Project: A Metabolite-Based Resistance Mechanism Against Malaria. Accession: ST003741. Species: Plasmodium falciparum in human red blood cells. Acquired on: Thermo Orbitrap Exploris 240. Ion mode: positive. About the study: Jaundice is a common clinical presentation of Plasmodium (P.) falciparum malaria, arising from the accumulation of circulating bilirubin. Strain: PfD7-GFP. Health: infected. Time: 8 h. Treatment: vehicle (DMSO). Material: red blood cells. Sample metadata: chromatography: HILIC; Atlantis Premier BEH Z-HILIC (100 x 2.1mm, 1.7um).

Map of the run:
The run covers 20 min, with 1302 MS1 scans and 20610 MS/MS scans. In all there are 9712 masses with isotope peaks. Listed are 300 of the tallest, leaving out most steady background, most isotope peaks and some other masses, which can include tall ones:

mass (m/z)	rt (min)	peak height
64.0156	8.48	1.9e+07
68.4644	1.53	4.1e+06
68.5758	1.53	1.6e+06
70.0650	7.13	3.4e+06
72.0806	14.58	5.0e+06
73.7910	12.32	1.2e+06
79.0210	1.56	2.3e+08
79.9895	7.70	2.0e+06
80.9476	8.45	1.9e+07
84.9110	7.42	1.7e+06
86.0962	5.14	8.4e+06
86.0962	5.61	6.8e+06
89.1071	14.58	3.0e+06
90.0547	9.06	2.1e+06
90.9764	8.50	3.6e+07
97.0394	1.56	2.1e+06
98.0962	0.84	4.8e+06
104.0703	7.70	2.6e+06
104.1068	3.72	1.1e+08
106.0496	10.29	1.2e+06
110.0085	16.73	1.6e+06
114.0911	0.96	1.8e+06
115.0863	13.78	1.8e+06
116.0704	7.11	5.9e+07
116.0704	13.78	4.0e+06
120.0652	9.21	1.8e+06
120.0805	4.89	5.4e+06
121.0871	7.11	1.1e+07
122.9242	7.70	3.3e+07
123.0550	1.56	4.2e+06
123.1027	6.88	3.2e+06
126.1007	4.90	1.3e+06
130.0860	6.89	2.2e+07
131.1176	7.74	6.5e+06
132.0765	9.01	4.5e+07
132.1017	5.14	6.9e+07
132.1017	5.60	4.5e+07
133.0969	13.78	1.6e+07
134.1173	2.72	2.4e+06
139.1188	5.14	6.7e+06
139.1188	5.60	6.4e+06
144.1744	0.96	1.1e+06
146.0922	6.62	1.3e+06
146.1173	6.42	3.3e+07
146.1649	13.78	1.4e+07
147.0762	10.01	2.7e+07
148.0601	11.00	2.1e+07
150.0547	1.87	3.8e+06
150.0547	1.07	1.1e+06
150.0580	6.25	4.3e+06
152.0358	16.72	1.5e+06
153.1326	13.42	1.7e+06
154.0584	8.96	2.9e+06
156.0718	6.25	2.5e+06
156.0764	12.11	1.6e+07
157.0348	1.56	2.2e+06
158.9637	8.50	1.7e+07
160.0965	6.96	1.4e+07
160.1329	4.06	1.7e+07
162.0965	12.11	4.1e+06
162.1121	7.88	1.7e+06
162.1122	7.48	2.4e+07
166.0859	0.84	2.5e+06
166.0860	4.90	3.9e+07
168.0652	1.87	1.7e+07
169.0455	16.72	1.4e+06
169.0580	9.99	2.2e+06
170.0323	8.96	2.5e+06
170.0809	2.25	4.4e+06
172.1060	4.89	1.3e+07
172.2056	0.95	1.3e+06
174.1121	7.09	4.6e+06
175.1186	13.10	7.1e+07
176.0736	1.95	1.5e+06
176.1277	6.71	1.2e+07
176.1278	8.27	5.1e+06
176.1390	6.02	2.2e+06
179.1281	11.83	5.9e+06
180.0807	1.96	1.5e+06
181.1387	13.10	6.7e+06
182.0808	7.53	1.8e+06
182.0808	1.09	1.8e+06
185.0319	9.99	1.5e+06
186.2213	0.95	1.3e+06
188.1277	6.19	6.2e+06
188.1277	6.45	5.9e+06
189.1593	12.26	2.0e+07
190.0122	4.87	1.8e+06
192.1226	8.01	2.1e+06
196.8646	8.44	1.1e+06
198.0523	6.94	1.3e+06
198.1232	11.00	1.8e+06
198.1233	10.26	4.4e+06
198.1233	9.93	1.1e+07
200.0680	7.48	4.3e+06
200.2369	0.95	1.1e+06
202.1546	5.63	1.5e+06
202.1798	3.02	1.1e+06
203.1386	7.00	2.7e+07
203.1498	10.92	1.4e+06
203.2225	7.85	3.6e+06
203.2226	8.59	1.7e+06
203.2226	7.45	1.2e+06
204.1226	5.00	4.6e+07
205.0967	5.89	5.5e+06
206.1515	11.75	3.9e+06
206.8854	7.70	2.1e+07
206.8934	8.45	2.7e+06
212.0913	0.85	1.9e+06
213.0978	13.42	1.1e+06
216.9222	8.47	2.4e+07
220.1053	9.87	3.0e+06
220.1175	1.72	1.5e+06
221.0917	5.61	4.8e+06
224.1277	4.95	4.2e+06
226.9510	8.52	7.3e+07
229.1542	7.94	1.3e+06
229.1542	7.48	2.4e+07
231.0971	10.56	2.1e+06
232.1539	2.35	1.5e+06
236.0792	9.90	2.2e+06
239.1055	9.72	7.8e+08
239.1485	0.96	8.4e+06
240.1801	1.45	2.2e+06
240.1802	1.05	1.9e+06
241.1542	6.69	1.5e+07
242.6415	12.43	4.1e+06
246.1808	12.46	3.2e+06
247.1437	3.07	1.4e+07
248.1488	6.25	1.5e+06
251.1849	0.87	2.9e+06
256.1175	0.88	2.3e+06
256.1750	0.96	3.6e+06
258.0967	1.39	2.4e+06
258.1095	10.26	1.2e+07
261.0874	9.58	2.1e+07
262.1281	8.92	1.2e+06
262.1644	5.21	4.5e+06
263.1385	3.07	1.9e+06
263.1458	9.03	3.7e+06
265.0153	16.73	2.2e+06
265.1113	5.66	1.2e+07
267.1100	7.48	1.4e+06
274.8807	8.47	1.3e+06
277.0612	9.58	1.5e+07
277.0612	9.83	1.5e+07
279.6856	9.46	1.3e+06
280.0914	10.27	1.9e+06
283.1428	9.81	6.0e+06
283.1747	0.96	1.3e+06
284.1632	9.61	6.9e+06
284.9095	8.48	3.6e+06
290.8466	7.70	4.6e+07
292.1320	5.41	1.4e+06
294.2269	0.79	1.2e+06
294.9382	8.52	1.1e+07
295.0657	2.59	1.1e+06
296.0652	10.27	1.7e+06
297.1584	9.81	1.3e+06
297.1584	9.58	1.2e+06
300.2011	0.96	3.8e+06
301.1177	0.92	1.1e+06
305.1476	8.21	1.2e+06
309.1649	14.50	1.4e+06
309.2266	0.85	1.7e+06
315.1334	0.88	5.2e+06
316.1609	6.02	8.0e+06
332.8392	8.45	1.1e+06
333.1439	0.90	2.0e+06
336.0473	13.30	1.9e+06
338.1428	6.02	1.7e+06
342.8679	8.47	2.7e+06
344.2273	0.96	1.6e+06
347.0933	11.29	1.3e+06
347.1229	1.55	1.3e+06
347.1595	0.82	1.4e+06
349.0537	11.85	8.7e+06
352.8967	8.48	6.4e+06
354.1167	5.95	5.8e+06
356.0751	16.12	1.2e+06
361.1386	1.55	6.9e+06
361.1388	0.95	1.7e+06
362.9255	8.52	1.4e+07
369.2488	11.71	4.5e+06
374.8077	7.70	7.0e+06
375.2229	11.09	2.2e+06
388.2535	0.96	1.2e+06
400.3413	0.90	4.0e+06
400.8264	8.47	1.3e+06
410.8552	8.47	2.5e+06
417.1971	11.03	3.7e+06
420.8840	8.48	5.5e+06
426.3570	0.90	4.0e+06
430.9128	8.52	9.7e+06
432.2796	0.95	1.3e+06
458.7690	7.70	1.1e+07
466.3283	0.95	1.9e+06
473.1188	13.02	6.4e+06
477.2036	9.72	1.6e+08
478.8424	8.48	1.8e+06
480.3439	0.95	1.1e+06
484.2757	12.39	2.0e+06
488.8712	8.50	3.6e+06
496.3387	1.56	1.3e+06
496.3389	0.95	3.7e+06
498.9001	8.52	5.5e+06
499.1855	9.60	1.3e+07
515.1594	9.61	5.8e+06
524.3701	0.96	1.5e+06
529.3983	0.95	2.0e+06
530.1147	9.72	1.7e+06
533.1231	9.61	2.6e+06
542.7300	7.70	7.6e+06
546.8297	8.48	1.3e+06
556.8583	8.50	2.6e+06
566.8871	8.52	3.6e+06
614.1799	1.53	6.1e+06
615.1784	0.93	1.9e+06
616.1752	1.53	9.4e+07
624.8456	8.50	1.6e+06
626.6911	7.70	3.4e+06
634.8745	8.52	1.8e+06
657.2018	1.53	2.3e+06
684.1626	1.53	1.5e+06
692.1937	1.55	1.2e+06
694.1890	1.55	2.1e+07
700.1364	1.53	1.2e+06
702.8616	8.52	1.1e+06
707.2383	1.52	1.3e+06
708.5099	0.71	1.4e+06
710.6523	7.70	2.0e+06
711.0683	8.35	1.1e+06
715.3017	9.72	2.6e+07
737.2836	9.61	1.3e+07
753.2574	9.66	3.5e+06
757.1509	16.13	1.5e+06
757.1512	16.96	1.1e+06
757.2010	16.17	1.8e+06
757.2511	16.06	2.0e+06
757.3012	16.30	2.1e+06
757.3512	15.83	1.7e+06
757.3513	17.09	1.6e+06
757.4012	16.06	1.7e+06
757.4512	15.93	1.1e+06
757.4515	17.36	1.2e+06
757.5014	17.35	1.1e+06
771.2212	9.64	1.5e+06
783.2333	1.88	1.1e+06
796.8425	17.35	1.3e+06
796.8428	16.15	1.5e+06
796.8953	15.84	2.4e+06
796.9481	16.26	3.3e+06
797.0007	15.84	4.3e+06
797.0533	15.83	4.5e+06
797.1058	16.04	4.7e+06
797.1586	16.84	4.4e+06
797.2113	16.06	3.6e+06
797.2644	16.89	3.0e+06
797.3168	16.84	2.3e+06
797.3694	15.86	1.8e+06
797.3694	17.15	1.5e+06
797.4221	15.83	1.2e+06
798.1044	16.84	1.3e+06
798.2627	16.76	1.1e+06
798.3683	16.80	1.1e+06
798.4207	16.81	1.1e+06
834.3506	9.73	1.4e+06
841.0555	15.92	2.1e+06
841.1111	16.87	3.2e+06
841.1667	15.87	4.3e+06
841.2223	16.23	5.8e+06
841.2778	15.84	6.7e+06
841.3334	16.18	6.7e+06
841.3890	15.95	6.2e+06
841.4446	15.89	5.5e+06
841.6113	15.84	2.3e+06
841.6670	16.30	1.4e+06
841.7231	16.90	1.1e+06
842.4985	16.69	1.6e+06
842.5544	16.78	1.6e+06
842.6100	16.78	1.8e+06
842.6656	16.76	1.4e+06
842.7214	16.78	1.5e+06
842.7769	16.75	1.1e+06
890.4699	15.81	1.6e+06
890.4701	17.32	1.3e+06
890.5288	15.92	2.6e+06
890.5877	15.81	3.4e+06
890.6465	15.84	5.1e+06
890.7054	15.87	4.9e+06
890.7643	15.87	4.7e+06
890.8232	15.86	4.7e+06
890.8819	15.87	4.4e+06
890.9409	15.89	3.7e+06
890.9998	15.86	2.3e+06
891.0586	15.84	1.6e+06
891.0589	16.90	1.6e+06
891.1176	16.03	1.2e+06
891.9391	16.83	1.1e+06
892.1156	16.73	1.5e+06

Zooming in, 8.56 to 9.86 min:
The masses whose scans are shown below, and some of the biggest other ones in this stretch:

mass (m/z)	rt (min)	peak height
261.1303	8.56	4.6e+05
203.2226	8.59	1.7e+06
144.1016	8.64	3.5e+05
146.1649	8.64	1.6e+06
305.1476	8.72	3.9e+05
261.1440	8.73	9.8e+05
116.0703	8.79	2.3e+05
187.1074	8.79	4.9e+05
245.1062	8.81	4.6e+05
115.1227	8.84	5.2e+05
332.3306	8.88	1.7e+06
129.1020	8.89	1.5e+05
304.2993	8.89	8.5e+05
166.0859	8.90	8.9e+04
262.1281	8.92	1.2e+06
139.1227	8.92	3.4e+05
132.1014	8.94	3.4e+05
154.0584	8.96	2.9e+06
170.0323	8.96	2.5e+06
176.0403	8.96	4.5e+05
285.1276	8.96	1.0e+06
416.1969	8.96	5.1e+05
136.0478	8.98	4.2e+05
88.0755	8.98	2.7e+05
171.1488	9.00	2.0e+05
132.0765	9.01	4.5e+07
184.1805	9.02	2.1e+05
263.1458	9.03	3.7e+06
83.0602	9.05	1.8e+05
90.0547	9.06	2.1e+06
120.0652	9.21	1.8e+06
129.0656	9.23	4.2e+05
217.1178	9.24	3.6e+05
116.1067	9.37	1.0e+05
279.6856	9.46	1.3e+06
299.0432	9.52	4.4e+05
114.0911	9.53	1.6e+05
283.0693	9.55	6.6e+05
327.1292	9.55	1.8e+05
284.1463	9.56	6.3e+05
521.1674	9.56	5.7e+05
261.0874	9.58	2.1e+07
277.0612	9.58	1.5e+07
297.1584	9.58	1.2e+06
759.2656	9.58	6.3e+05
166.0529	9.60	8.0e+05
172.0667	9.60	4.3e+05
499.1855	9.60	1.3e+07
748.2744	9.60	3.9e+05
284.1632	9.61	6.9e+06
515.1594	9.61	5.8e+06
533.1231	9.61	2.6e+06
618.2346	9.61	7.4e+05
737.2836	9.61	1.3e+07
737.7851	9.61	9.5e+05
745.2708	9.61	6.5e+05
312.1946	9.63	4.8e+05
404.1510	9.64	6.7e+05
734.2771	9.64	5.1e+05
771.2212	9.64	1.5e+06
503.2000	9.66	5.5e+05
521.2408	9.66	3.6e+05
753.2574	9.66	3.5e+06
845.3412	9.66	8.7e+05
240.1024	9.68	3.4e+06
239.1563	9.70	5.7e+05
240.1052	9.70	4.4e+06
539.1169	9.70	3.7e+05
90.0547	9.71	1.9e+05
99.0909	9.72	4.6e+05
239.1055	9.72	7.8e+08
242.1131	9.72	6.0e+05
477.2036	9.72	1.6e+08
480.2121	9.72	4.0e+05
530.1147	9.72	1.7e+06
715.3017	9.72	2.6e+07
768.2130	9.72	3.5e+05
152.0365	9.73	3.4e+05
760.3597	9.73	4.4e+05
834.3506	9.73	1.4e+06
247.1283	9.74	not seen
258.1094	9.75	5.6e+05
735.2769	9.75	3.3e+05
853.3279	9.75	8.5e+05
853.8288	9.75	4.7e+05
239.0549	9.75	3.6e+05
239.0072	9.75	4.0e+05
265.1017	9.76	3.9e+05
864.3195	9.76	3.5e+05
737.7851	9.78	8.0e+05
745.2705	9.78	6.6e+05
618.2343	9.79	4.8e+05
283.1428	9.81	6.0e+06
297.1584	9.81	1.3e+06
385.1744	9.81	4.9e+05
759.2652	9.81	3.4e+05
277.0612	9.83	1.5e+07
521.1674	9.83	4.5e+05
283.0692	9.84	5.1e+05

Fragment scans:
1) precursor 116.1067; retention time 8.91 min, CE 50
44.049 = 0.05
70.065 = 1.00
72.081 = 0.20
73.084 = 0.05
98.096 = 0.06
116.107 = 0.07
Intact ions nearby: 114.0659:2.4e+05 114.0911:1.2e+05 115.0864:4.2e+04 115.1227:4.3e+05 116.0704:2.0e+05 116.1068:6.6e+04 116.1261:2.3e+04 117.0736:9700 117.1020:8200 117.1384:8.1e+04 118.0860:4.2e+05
Ion formula C6H14NO+; adduct and structure open.
Fragment ions:
  44.049 = C2H6N+ loss of C4H8O
  70.065 = C4H8N+ loss of C2H6O
  72.081 = C4H10N+ loss of C2H4O
  98.096 = C6H12N+ loss of H2O
  116.107 = precursor

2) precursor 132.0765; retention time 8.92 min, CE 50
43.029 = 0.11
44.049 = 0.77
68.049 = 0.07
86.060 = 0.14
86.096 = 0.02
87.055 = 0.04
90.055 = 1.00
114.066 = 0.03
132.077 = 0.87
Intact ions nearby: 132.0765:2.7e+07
Creatine, C4H9N3O2, [M+H]+, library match (level 2). SMILES N=C(N)N(C)CC(=O)O Stereochemistry is not determined.
Fragment ions:
  44.049 = C2H6N+ loss of C2H4N2O2
  87.055 = C3H7N2O+ loss of CH3NO
  90.055 = C3H8NO2+ loss of CH2N2
  114.066 = C4H8N3O+ loss of H2O
  132.077 = precursor

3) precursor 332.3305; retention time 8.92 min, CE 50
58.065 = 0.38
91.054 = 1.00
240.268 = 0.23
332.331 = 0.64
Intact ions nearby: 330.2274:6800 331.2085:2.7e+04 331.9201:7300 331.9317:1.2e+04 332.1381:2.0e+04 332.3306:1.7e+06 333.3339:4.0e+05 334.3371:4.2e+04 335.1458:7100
Benzyl-dimethyl-tetradecylammonium, CCCCCCCCCCCCCC[N+](C)(C)Cc1ccccc1 or a close isomer (C23H42N, [M]+).
Fragment ions:
  58.065 = C3H8N+
  91.054 = C7H7+
  240.268 = C16H34N+ loss of C7H8
  332.331 = precursor

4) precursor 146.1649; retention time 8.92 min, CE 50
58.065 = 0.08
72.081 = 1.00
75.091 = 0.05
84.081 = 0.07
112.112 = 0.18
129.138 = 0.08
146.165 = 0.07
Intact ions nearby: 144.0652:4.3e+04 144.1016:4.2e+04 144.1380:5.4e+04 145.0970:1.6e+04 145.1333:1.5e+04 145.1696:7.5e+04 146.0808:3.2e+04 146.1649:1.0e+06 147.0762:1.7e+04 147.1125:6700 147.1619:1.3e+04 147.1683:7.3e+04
Neutral formula C7H19N3 ([M+H]+); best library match spermidine, SMILES NCCCCNCCCN.
Fragment ions:
  58.065 = C3H8N+ loss of C4H12N2
  72.081 = C4H10N+ loss of C3H10N2
  75.091 = C3H11N2+ loss of C4H9N
  129.138 = C7H17N2+ loss of NH3
  146.165 = precursor

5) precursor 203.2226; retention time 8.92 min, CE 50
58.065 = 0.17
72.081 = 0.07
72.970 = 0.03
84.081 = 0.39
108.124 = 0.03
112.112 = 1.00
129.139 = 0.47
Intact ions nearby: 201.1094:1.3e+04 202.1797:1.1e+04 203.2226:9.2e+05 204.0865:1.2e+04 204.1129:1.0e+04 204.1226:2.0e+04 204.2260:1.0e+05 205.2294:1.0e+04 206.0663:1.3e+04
Level 2: Spermine | C10H26N4 | [M+H]+ | NCCCNCCCCNCCCN.
Fragment ions:
  58.065 = C3H8N+
  72.081 = C4H10N+
  84.081 = C5H10N+
  129.139 = C7H17N2+ loss of C3H10N2

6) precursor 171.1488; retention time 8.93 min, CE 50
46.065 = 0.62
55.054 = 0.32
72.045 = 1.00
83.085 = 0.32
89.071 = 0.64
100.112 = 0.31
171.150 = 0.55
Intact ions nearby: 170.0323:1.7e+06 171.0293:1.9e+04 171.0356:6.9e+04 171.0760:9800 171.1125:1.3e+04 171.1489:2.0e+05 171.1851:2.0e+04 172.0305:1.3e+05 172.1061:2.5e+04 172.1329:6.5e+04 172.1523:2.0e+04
C9H18N2O, seen as [M+H]+; assigned to 3-Cyclohexyl-1,1-dimethylurea, CN(C)C(=O)NC1CCCCC1. Likely class: Organic carbonic acids and derivatives.
Fragment ions:
  46.065 = C2H8N+
  55.054 = C4H7+
  72.045 = C3H6NO+ loss of C6H13N
  83.085 = C6H11+ loss of C3H8N2O
  89.071 = C3H9N2O+ loss of C6H10
  100.112 = C6H14N+ loss of C3H5NO
  171.150 = precursor
Candidates for C9H18N2O [M+H]+, with the chance of each:
  92% 3-Cyclohexyl-1,1-dimethylurea, CN(C)C(=O)NC1CCCCC1
  8% none of these

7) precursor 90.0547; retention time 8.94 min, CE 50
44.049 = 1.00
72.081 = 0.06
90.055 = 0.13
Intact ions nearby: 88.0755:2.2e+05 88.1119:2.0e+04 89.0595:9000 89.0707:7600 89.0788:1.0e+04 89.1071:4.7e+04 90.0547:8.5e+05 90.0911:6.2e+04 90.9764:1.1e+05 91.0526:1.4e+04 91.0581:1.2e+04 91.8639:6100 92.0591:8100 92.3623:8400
Comes out with scan 2, whose fragments include this mass, so it may be a piece formed before the scan. Without that clue: Ion formula C3H8NO2+; adduct and structure open. May be an in-source fragment.
Fragment ions:
  44.049 = C2H6N+ loss of CH2O2
  90.055 = precursor

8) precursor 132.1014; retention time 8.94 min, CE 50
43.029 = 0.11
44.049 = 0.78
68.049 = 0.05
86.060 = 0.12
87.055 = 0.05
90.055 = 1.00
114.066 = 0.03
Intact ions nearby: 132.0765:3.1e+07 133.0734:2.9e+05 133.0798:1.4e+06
Ion C6H14NO2+, likely [M+H]+ of C6H13NO2; structure open.
Fragment ions:
  44.049 = C2H6N+ loss of C4H8O2
  68.049 = C4H6N+
  86.060 = C4H8NO+ loss of C2H6O
  90.055 = C3H8NO2+ loss of C3H6
Candidates for C6H13NO2 [M+H]+, with the chance of each:
  18% 2-(propan-2-ylamino)propanoic acid, CC(C)NC(C)C(=O)O
  4% Leucine, CC(C)CC(N)C(=O)O
  78% none of these

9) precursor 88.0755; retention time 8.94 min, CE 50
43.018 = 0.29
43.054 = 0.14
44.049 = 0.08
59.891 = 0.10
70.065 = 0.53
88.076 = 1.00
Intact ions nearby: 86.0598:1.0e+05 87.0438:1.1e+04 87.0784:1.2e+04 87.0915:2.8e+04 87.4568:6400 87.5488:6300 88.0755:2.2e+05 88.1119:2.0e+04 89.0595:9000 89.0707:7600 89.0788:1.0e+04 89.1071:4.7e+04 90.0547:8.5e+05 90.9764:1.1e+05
Ion C4H10NO+, likely [M+H]+ of C4H9NO; structure open.
Fragment ions:
  43.018 = C2H3O+ loss of C2H7N
  43.054 = C3H7+ loss of CH3NO
  44.049 = C2H6N+ loss of C2H4O
  70.065 = C4H8N+ loss of H2O
  88.076 = precursor
Candidates for C4H9NO [M+H]+, with the chance of each:
  18% 3-aminobutan-2-one, CC(=O)C(C)N
  82% none of these

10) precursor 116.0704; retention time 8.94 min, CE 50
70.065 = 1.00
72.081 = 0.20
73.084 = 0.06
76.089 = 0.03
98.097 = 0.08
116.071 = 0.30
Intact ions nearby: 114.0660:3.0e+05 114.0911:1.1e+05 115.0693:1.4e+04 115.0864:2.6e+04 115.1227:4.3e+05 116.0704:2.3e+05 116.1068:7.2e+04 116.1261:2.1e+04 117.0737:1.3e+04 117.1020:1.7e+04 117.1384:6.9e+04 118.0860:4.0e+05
Ion formula C5H10NO2+; adduct and structure open. May be an in-source fragment.
Fragment ions:
  70.065 = C4H8N+ loss of CH2O2
  72.081 = C4H10N+ loss of CO2
  116.071 = precursor

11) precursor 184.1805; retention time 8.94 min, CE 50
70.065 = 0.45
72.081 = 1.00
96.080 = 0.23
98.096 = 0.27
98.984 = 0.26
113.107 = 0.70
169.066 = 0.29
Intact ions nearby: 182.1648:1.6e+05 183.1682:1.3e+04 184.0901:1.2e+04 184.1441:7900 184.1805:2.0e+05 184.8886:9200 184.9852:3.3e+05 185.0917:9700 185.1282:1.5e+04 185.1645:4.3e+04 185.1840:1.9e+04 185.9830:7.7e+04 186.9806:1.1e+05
Ion C10H22N3+, likely [M+H]+ of C10H21N3; structure open.
Fragment ions:
  70.065 = C4H8N+
  72.081 = C4H10N+
  96.080 = C6H10N+ loss of C4H12N2
  98.096 = C6H12N+ loss of C4H10N2
  113.107 = C6H13N2+ loss of C4H9N
Candidates for C10H21N3 [M+H]+, with the chance of each:
  18% N'-(3,4,5,6-tetrahydro-2H-azepin-7-yl)butane-1,4-diamine, NCCCCNC1=NCCCCC1
  82% none of these

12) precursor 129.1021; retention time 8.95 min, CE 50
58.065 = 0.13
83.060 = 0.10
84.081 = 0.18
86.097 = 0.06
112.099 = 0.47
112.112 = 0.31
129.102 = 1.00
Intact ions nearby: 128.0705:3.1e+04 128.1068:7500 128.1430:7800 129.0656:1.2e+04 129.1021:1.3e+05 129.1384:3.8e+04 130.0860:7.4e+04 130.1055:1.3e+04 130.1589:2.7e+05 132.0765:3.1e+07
Ion formula C6H13N2O+; adduct and structure open.
Fragment ions:
  58.065 = C3H8N+ loss of C3H5NO
  83.060 = C4H7N2+ loss of C2H6O
  84.081 = C5H10N+ loss of CH3NO
  86.097 = C5H12N+ loss of HNCO
  129.102 = precursor
Candidates for C6H12N2O [M+H]+, with the chance of each:
  22% 1-oxido-4-aza-1-azoniabicyclo[2.2.2]octane, [O-][N+]12CCN(CC1)CC2
  4% 6-hydroxy-1,6-diazabicyclo[3.2.1]octane, ON1CN2CCCC1C2
  74% none of these

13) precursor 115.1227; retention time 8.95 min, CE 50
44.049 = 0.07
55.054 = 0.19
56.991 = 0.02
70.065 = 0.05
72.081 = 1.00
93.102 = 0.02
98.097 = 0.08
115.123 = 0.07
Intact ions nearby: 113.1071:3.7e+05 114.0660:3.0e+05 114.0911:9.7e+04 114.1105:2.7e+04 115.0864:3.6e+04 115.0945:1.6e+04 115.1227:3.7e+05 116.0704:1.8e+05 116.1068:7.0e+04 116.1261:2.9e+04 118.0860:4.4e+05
Ion C6H15N2+, likely [M+H]+ of C6H14N2; structure open.
Fragment ions:
  44.049 = C2H6N+ loss of C4H9N
  55.054 = C4H7+ loss of C2H8N2
  70.065 = C4H8N+ loss of C2H7N
  72.081 = C4H10N+ loss of C2H5N
  98.097 = C6H12N+ loss of NH3
  115.123 = precursor
Candidates for C6H14N2 [M+H]+, with the chance of each:
  5% 2,4,5-trimethylimidazolidine, CC1NC(C)C(C)N1
  4% 2-methyl-1,3-diazepane, CC1NCCCCN1
  4% N'-ethenylbutane-1,4-diamine, C=CNCCCCN
  3% 2-(aziridin-1-yl)-2-methylpropan-1-amine, CC(C)(CN)N1CC1
  84% none of these

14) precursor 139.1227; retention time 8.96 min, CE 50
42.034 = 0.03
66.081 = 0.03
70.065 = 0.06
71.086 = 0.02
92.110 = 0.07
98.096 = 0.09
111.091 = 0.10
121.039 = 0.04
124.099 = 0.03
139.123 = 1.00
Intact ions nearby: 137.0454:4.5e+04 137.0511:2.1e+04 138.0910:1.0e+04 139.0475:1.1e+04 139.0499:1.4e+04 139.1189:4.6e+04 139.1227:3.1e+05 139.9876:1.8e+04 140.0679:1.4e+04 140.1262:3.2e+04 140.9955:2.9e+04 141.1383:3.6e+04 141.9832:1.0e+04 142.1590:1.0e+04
Ion formula C8H15N2+; adduct and structure open.
Fragment ions:
  42.034 = C2H4N+ loss of C6H11N
  70.065 = C4H8N+ loss of C4H7N
  71.086 = C5H11+ loss of C3H4N2
  98.096 = C6H12N+ loss of C2H3N
  111.091 = C6H11N2+ loss of C2H4
  139.123 = precursor

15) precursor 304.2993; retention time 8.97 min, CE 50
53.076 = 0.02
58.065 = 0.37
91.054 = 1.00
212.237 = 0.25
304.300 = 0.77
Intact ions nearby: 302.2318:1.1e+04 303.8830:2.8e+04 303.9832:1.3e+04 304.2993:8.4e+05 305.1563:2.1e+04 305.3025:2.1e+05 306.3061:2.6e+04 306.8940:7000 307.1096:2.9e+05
Benzododecinium, CCCCCCCCCCCC[N+](C)(C)Cc1ccccc1 or a close isomer (C21H38N, [M]+). Likely class: Benzene and substituted derivatives.
Fragment ions:
  58.065 = C3H8N+
  91.054 = C7H7+
  212.237 = C14H30N+ loss of C7H8
  304.300 = precursor

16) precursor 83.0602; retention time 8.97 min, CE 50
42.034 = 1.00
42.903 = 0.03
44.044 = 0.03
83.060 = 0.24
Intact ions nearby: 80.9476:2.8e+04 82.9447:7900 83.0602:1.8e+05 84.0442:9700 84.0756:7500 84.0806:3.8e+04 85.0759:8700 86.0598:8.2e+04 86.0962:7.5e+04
Ion formula C4H7N2+; adduct and structure open.
Fragment ions:
  42.034 = C2H4N+ loss of C2H3N
  83.060 = precursor

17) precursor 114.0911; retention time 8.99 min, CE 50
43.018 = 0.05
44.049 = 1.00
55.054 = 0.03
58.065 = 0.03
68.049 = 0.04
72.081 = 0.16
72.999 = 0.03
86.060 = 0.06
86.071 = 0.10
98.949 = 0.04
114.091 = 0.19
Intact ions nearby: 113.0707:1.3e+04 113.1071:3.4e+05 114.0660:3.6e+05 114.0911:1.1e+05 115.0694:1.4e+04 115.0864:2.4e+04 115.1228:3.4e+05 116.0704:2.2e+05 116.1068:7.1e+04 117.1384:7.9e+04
Ion formula C6H12NO+; adduct and structure open.
Fragment ions:
  43.018 = C2H3O+ loss of C4H9N
  44.049 = C2H6N+ loss of C4H6O
  72.081 = C4H10N+ loss of C2H2O
  86.060 = C4H8NO+ loss of C2H4
  114.091 = precursor

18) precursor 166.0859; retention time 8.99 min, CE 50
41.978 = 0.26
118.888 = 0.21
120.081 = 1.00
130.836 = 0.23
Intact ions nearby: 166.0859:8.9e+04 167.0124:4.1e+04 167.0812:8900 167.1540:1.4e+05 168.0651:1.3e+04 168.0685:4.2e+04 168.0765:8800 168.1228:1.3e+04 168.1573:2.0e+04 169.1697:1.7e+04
Ion C9H12NO2+, likely [M+H]+ of C9H11NO2; structure open.
Fragment ions:
  120.081 = C8H10N+ loss of CH2O2
Candidates for C9H11NO2 [M+H]+, with the chance of each:
  14% Phenylalanine, NC(Cc1ccccc1)C(=O)O
  86% none of these

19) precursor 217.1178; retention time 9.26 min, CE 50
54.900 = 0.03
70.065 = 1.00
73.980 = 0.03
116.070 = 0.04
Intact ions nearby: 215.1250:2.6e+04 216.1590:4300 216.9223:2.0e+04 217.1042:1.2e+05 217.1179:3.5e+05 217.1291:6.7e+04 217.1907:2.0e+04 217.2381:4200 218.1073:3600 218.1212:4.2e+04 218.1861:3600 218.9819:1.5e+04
Ion formula C9H17N2O4+; adduct and structure open. Likely class: Carboxylic acids and derivatives.
Fragment ions:
  70.065 = C4H8N+

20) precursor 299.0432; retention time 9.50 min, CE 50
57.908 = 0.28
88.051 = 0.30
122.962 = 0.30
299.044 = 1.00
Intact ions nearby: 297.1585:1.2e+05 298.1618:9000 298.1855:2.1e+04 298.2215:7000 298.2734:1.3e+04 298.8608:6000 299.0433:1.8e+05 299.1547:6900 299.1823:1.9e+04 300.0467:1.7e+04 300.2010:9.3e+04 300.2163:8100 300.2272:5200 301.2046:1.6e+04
Ion formula C8H17KN2NaO4S+; adduct and structure open. This ion alone may not settle the call.

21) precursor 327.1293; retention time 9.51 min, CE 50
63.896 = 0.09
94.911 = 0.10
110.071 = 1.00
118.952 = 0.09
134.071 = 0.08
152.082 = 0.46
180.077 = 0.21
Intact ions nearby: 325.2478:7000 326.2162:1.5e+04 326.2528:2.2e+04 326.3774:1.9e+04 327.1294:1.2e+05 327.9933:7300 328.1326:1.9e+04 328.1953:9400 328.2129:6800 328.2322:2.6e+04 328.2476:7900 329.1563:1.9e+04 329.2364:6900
Ion C13H19N4O6+, likely [M+H]+ of C13H18N4O6; structure open. Likely class: Carboxylic acids and derivatives.
Fragment ions:
  110.071 = C5H8N3+
  134.071 = C7H8N3+
  152.082 = C7H10N3O+
  180.077 = C8H10N3O2+
Candidates for C13H18N4O6 [M+H]+, with the chance of each:
  14% CC(=O)NC(Cc1cnc[nH]1)C(=O)NC(CCC(=O)O)C(=O)O (in silico)
  86% none of these

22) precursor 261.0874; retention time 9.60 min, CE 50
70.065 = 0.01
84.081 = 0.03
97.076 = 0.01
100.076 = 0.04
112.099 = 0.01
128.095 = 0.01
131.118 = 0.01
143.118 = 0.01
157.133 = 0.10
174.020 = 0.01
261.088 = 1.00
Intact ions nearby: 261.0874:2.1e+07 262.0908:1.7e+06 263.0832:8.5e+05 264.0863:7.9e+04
C8H18N2O4S, seen as [M+Na]+; assigned to 4-(2-Hydroxyethyl)-1-piperazineethanesulfonic acid, O=S(=O)(O)CCN1CCN(CCO)CC1.
Fragment ions:
  70.065 = C4H8N+
  84.081 = C5H10N+
  97.076 = C5H9N2+
  100.076 = C5H10NO+
  131.118 = C6H15N2O+
  143.118 = C7H15N2O+
  157.133 = C8H17N2O+
  174.020 = C4H9NNaO3S+ loss of C4H9NO
  261.088 = precursor
Candidates for C8H18N2O4S [M+Na]+, with the chance of each:
  98% 4-(2-Hydroxyethyl)-1-piperazineethanesulfonic acid, O=S(=O)(O)CCN1CCN(CCO)CC1
  2% none of these

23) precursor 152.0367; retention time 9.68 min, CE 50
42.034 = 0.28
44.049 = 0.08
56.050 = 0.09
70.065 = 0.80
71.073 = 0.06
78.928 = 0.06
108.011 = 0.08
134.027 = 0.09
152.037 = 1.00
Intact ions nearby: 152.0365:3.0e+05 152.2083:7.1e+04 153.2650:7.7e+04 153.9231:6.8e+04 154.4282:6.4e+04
Ion formula C4H10NO3S+; adduct and structure open. May be an in-source fragment.
Fragment ions:
  42.034 = C2H4N+
  44.049 = C2H6N+
  56.050 = C3H6N+ loss of CH4O3S
  70.065 = C4H8N+ loss of H2O3S
  108.011 = C2H6NO2S+ loss of C2H4O
  134.027 = C4H8NO2S+ loss of H2O
  152.037 = precursor

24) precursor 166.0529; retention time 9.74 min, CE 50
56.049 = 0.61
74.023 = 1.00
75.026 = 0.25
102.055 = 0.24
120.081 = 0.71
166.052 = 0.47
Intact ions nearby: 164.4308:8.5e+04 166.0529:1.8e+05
Likely Methionine sulfoxide, C[S+]([O-])CCC(N)C(=O)O (C5H11NO3S, [M+H]+).
Fragment ions:
  56.049 = C3H6N+
  74.023 = C2H4NO2+ loss of C3H8OS
  102.055 = C4H8NO2+ loss of CH4OS
  166.052 = precursor
Candidates for C5H11NO3S [M+H]+, with the chance of each:
  87% Methionine sulfoxide, C[S+]([O-])CCC(N)C(=O)O
  13% none of these

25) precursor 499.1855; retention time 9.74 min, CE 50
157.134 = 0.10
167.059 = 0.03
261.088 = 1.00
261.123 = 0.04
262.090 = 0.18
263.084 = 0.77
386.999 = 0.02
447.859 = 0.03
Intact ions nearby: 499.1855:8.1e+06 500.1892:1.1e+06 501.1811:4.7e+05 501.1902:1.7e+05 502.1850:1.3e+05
Elutes with scan 22, and the two masses fit one molecule, C8H18N2O4S, as [M+Na]+ there and [2M+Na]+ here. So this ion is probably C16H36N4NaO8S2+.
Fragment ions:
  157.134 = C8H17N2O+
  261.123 = C14H17N2O3+

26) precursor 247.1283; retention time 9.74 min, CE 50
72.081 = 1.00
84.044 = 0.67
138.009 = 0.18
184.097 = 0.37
Ion C10H19N2O5+, likely [M+H]+ of C10H18N2O5; structure open.
Fragment ions:
  72.081 = C4H10N+
  84.044 = C4H6NO+
  184.097 = C9H14NO3+ loss of CH5NO2
Candidates for C10H18N2O5 [M+H]+, with the chance of each:
  20% gamma-glutamylvaline, CC(C)C(NC(=O)CCC(N)C(=O)O)C(=O)O
  4% 2-amino-5-[[(1S)-1-carboxybutyl]amino]-5-oxopentanoic acid, CCCC(NC(=O)CCC(N)C(=O)O)C(=O)O
  4% Val-Glu, CC(C)C(N)C(=O)NC(CCC(=O)O)C(=O)O
  72% none of these

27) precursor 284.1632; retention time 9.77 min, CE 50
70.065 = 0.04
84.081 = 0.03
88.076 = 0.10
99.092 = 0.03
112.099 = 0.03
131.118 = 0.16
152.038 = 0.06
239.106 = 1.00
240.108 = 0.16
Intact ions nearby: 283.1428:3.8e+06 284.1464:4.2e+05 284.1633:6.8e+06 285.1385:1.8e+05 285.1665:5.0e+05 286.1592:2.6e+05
Precursor loses C2H7N to 239.106. Tentative formulas, best first: C10H26N3O4S+ 0.74; C18H22NO2+ 0.26. If right, neutral C10H25N3O4S, [M+H]+. Assuming C10H26N3O4S+: assigned ions: 239.106 C8H19N2O4S+, 152.038 C4H10NO3S+, 131.118 C6H15N2O+, 88.076 C4H10NO+, 70.065 C4H8N+.

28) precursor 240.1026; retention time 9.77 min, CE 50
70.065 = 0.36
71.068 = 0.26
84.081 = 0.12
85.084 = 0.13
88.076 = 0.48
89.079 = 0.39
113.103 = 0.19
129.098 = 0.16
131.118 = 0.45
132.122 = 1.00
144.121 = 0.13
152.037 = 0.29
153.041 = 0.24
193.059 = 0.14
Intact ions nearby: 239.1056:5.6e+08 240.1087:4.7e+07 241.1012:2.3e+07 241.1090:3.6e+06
Low-mass fragments fit 131.118 C6H15N2O+, 88.076 C4H10NO+, 84.081 C5H10N+, 70.065 C4H8N+. Possible markers: 70.065 (proline immonium). The spectrum may be mixed.

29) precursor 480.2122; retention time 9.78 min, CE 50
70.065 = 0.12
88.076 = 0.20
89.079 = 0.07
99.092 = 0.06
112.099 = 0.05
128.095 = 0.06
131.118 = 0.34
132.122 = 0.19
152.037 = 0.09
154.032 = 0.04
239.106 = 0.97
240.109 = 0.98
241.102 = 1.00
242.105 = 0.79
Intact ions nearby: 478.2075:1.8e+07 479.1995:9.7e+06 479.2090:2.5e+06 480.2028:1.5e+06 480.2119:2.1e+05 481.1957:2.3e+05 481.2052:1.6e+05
Low-mass fragments fit 131.118 C6H15N2O+, 99.092 C5H11N2+, 88.076 C4H10NO+, 70.065 C4H8N+. The spectrum may be mixed.

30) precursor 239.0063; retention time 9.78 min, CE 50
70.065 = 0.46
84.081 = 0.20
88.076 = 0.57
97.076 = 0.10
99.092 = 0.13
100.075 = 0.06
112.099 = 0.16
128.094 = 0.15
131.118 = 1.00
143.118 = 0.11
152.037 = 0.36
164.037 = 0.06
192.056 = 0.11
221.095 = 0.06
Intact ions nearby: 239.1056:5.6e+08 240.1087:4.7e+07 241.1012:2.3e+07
Unassigned. The spectrum may be mixed.

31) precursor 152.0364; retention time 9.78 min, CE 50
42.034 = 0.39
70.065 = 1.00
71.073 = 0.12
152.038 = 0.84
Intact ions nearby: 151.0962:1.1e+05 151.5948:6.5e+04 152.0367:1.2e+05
Ion C4H10NO3S+, likely [M+H]+ of C4H9NO3S; structure open.
Fragment ions:
  42.034 = C2H4N+
  70.065 = C4H8N+ loss of H2O3S
  152.038 = precursor

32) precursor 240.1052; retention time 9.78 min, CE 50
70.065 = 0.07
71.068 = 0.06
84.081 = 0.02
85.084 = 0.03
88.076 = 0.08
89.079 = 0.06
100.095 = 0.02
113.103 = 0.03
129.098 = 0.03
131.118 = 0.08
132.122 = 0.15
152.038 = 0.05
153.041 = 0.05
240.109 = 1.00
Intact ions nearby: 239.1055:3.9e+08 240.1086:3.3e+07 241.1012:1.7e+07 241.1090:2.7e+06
Low-mass fragments fit 88.076 C4H10NO+, 84.081 C5H10N+, 70.065 C4H8N+. Possible markers: 84.081 (lysine or pipecolate immonium), 70.065 (proline immonium). The spectrum may be mixed.

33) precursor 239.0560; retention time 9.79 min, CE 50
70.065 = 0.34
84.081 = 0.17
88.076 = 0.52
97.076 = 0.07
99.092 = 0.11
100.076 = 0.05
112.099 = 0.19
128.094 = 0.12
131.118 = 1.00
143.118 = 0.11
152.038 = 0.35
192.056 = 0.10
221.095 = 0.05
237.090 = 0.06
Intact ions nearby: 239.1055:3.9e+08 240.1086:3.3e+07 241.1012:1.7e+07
Low-mass fragments fit 100.076 C5H10NO+, 97.076 C5H9N2+, 84.081 C5H10N+, 70.065 C4H8N+. Possible markers: 84.081 (lysine or pipecolate immonium), 70.065 (proline immonium). The spectrum may be mixed.

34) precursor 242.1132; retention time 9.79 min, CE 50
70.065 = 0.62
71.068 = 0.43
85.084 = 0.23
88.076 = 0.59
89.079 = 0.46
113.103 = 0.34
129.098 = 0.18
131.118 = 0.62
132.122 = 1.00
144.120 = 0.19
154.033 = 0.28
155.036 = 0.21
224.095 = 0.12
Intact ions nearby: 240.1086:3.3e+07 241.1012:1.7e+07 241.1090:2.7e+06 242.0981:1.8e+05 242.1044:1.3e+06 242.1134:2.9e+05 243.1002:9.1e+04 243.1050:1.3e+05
Low-mass fragments fit 131.118 C6H15N2O+, 88.076 C4H10NO+, 70.065 C4H8N+. Possible markers: 70.065 (proline immonium). The spectrum may be mixed.

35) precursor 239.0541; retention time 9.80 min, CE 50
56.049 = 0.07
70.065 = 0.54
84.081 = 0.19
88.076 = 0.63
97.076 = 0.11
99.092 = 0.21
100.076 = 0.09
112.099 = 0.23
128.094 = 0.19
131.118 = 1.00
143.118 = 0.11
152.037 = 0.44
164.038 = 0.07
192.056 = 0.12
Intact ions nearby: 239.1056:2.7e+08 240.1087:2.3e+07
Low-mass fragments fit 88.076 C4H10NO+, 56.049 C3H6N+. The spectrum may be mixed.

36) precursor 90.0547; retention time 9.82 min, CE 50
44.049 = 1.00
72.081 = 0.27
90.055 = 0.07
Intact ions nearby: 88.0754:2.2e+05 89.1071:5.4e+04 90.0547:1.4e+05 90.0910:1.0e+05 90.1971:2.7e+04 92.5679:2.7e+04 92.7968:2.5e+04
Tentatively Alanine, CC(N)C(=O)O (C3H7NO2, [M+H]+). Likely class: Carboxylic acids and derivatives.
Fragment ions:
  44.049 = C2H6N+ loss of CH2O2
  90.055 = precursor
Candidates for C3H7NO2 [M+H]+, with the chance of each:
  51% Alanine, CC(N)C(=O)O
  13% Sarcosine, CNCC(=O)O
  36% none of these

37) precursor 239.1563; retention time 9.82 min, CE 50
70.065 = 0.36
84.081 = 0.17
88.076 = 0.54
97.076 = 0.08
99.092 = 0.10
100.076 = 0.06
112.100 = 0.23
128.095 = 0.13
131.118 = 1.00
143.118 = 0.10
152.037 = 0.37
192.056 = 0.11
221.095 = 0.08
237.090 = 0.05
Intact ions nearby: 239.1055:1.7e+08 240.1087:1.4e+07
Low-mass fragments fit 99.092 C5H11N2+, 97.076 C5H9N2+, 84.081 C5H10N+, 70.065 C4H8N+. Possible markers: 84.081 (lysine or pipecolate immonium), 70.065 (proline immonium). The spectrum may be mixed.

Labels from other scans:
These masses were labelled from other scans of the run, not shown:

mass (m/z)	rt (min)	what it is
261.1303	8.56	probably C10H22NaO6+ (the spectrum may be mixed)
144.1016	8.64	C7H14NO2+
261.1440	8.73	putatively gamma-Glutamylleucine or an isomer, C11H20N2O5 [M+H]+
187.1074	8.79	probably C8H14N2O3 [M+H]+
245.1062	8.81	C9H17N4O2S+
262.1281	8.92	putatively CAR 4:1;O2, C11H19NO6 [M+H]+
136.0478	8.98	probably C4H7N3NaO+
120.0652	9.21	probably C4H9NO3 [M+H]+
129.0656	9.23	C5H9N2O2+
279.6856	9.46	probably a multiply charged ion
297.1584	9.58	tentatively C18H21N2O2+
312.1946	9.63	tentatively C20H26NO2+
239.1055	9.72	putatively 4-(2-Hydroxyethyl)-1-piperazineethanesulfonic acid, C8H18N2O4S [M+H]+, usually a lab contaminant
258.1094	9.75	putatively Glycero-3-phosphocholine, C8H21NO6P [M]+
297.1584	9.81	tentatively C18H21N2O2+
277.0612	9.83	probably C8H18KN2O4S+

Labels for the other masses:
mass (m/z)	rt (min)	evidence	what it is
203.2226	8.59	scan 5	putatively Spermine, C10H26N4 [M+H]+
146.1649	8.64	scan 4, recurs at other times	putatively spermidine, C7H19N3 [M+H]+ (perhaps background, or a peak's tail)
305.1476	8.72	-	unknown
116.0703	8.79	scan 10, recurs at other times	C5H10NO2+ (perhaps background, or a peak's tail)
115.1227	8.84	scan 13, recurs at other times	probably C6H14N2 [M+H]+ (perhaps background, or a peak's tail)
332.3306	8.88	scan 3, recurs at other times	Benzyl-dimethyl-tetradecylammonium or an isomer, C23H42N [M]+, usually a lab contaminant (perhaps background, or a peak's tail)
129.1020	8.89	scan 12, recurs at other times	C6H13N2O+ (perhaps background, or a peak's tail)
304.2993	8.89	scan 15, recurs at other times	Benzododecinium or an isomer, C21H38N [M]+, usually a lab contaminant (perhaps background, or a peak's tail)
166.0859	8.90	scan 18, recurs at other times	probably C9H11NO2 [M+H]+ (perhaps background, or a peak's tail)
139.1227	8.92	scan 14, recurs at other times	C8H15N2+ (perhaps background, or a peak's tail)
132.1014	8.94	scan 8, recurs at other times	probably C6H13NO2 [M+H]+ (perhaps background, or a peak's tail)
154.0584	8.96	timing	probably [M+Na]+ of the molecule that gives 132.0765 (putatively Creatine)
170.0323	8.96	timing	probably [M+K]+ of the molecule that gives 132.0765 (putatively Creatine)
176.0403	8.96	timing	probably [M+2Na-H]+ of the molecule that gives 132.0765 (putatively Creatine)
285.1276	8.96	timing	probably [2M+Na]+ of the molecule that gives 132.0765 (putatively Creatine)
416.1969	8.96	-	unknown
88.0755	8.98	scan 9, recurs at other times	probably C4H9NO [M+H]+ (perhaps background, or a peak's tail)
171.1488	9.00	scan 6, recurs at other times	3-Cyclohexyl-1,1-dimethylurea, C9H18N2O [M+H]+ (perhaps background, or a peak's tail)
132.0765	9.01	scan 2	putatively Creatine, C4H9N3O2 [M+H]+
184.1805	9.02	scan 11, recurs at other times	probably C10H21N3 [M+H]+ (perhaps background, or a peak's tail)
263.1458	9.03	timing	probably [2M+H]+ of the molecule that gives 132.0765 (putatively Creatine)
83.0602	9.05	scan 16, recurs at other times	C4H7N2+ (perhaps background, or a peak's tail)
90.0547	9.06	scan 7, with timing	C3H8NO2+, probably an in-source fragment of the molecule that gives 132.0765 (putatively Creatine)
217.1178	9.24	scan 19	C9H17N2O4+
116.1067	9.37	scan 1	C6H14NO+
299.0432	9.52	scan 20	probably C8H17KN2NaO4S+
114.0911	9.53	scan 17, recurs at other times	C6H12NO+ (perhaps background, or a peak's tail)
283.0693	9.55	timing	probably [M+2Na-H]+ of the molecule that gives 261.0874 (C8H18N2O4S), usually a lab contaminant
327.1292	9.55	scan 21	probably C13H18N4O6 [M+H]+
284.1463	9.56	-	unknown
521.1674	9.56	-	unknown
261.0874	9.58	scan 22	4-(2-Hydroxyethyl)-1-piperazineethanesulfonic acid, C8H18N2O4S [M+Na]+, usually a lab contaminant
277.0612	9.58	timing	probably [M+K]+ of the molecule that gives 261.0874 (C8H18N2O4S), usually a lab contaminant
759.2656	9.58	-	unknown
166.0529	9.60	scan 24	likely Methionine sulfoxide, C5H11NO3S [M+H]+
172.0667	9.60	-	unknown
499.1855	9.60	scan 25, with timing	probably [2M+Na]+ of the molecule that gives 261.0874 (C8H18N2O4S), usually a lab contaminant
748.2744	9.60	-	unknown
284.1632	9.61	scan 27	unknown
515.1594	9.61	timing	probably [2M+K]+ of the molecule that gives 261.0874 (C8H18N2O4S), usually a lab contaminant
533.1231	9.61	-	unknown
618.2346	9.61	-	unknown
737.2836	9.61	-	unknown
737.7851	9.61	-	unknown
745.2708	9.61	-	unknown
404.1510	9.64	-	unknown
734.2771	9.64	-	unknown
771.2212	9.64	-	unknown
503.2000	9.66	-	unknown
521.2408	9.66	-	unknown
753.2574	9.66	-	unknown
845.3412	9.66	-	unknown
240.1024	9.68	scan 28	unknown
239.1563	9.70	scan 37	unknown
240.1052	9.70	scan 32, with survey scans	probably an isotope peak of 239.1055
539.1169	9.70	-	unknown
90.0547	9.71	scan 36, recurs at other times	tentatively Alanine, C3H7NO2 [M+H]+ (perhaps background, or a peak's tail)
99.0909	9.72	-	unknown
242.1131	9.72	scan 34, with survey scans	probably an isotope peak of 239.1055
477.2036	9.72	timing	probably [2M+H]+ of the molecule that gives 239.1055 (C8H18N2O4S), usually a lab contaminant
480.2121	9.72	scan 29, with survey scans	probably an isotope peak of 477.2036
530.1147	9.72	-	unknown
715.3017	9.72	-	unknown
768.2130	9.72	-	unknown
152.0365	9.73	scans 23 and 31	probably C4H9NO3S [M+H]+
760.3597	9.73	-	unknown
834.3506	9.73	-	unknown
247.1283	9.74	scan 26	probably C10H18N2O5 [M+H]+ (not in the survey scan, so doubtful)
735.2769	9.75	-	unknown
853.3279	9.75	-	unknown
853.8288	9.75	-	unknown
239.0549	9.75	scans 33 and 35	unknown
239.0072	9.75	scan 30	unknown
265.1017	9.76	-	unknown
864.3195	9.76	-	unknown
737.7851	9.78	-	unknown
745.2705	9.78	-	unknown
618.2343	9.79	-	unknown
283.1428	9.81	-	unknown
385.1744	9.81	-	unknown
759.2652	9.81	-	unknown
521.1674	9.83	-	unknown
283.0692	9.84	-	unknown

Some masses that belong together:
- At 9.01 min, 7 masses probably come from one molecule, putatively Creatine (C4H9N3O2): 132.0765 [M+H]+, 154.0584 [M+Na]+, 170.0323 [M+K]+, 176.0403 [M+2Na-H]+, 263.1458 [2M+H]+, 285.1276 [2M+Na]+ and 90.0547 fragment.
- At 9.58 min, 5 masses probably come from one molecule, 4-(2-Hydroxyethyl)-1-piperazineethanesulfonic acid (C8H18N2O4S), usually a lab contaminant: 261.0874 [M+Na]+, 277.0612 [M+K]+, 283.0693 [M+2Na-H]+, 499.1855 [2M+Na]+ and 515.1594 [2M+K]+.
- At 9.72 min, 2 masses probably come from one molecule, putatively 4-(2-Hydroxyethyl)-1-piperazineethanesulfonic acid (C8H18N2O4S), usually a lab contaminant: 239.1055 [M+H]+ and 477.2036 [2M+H]+.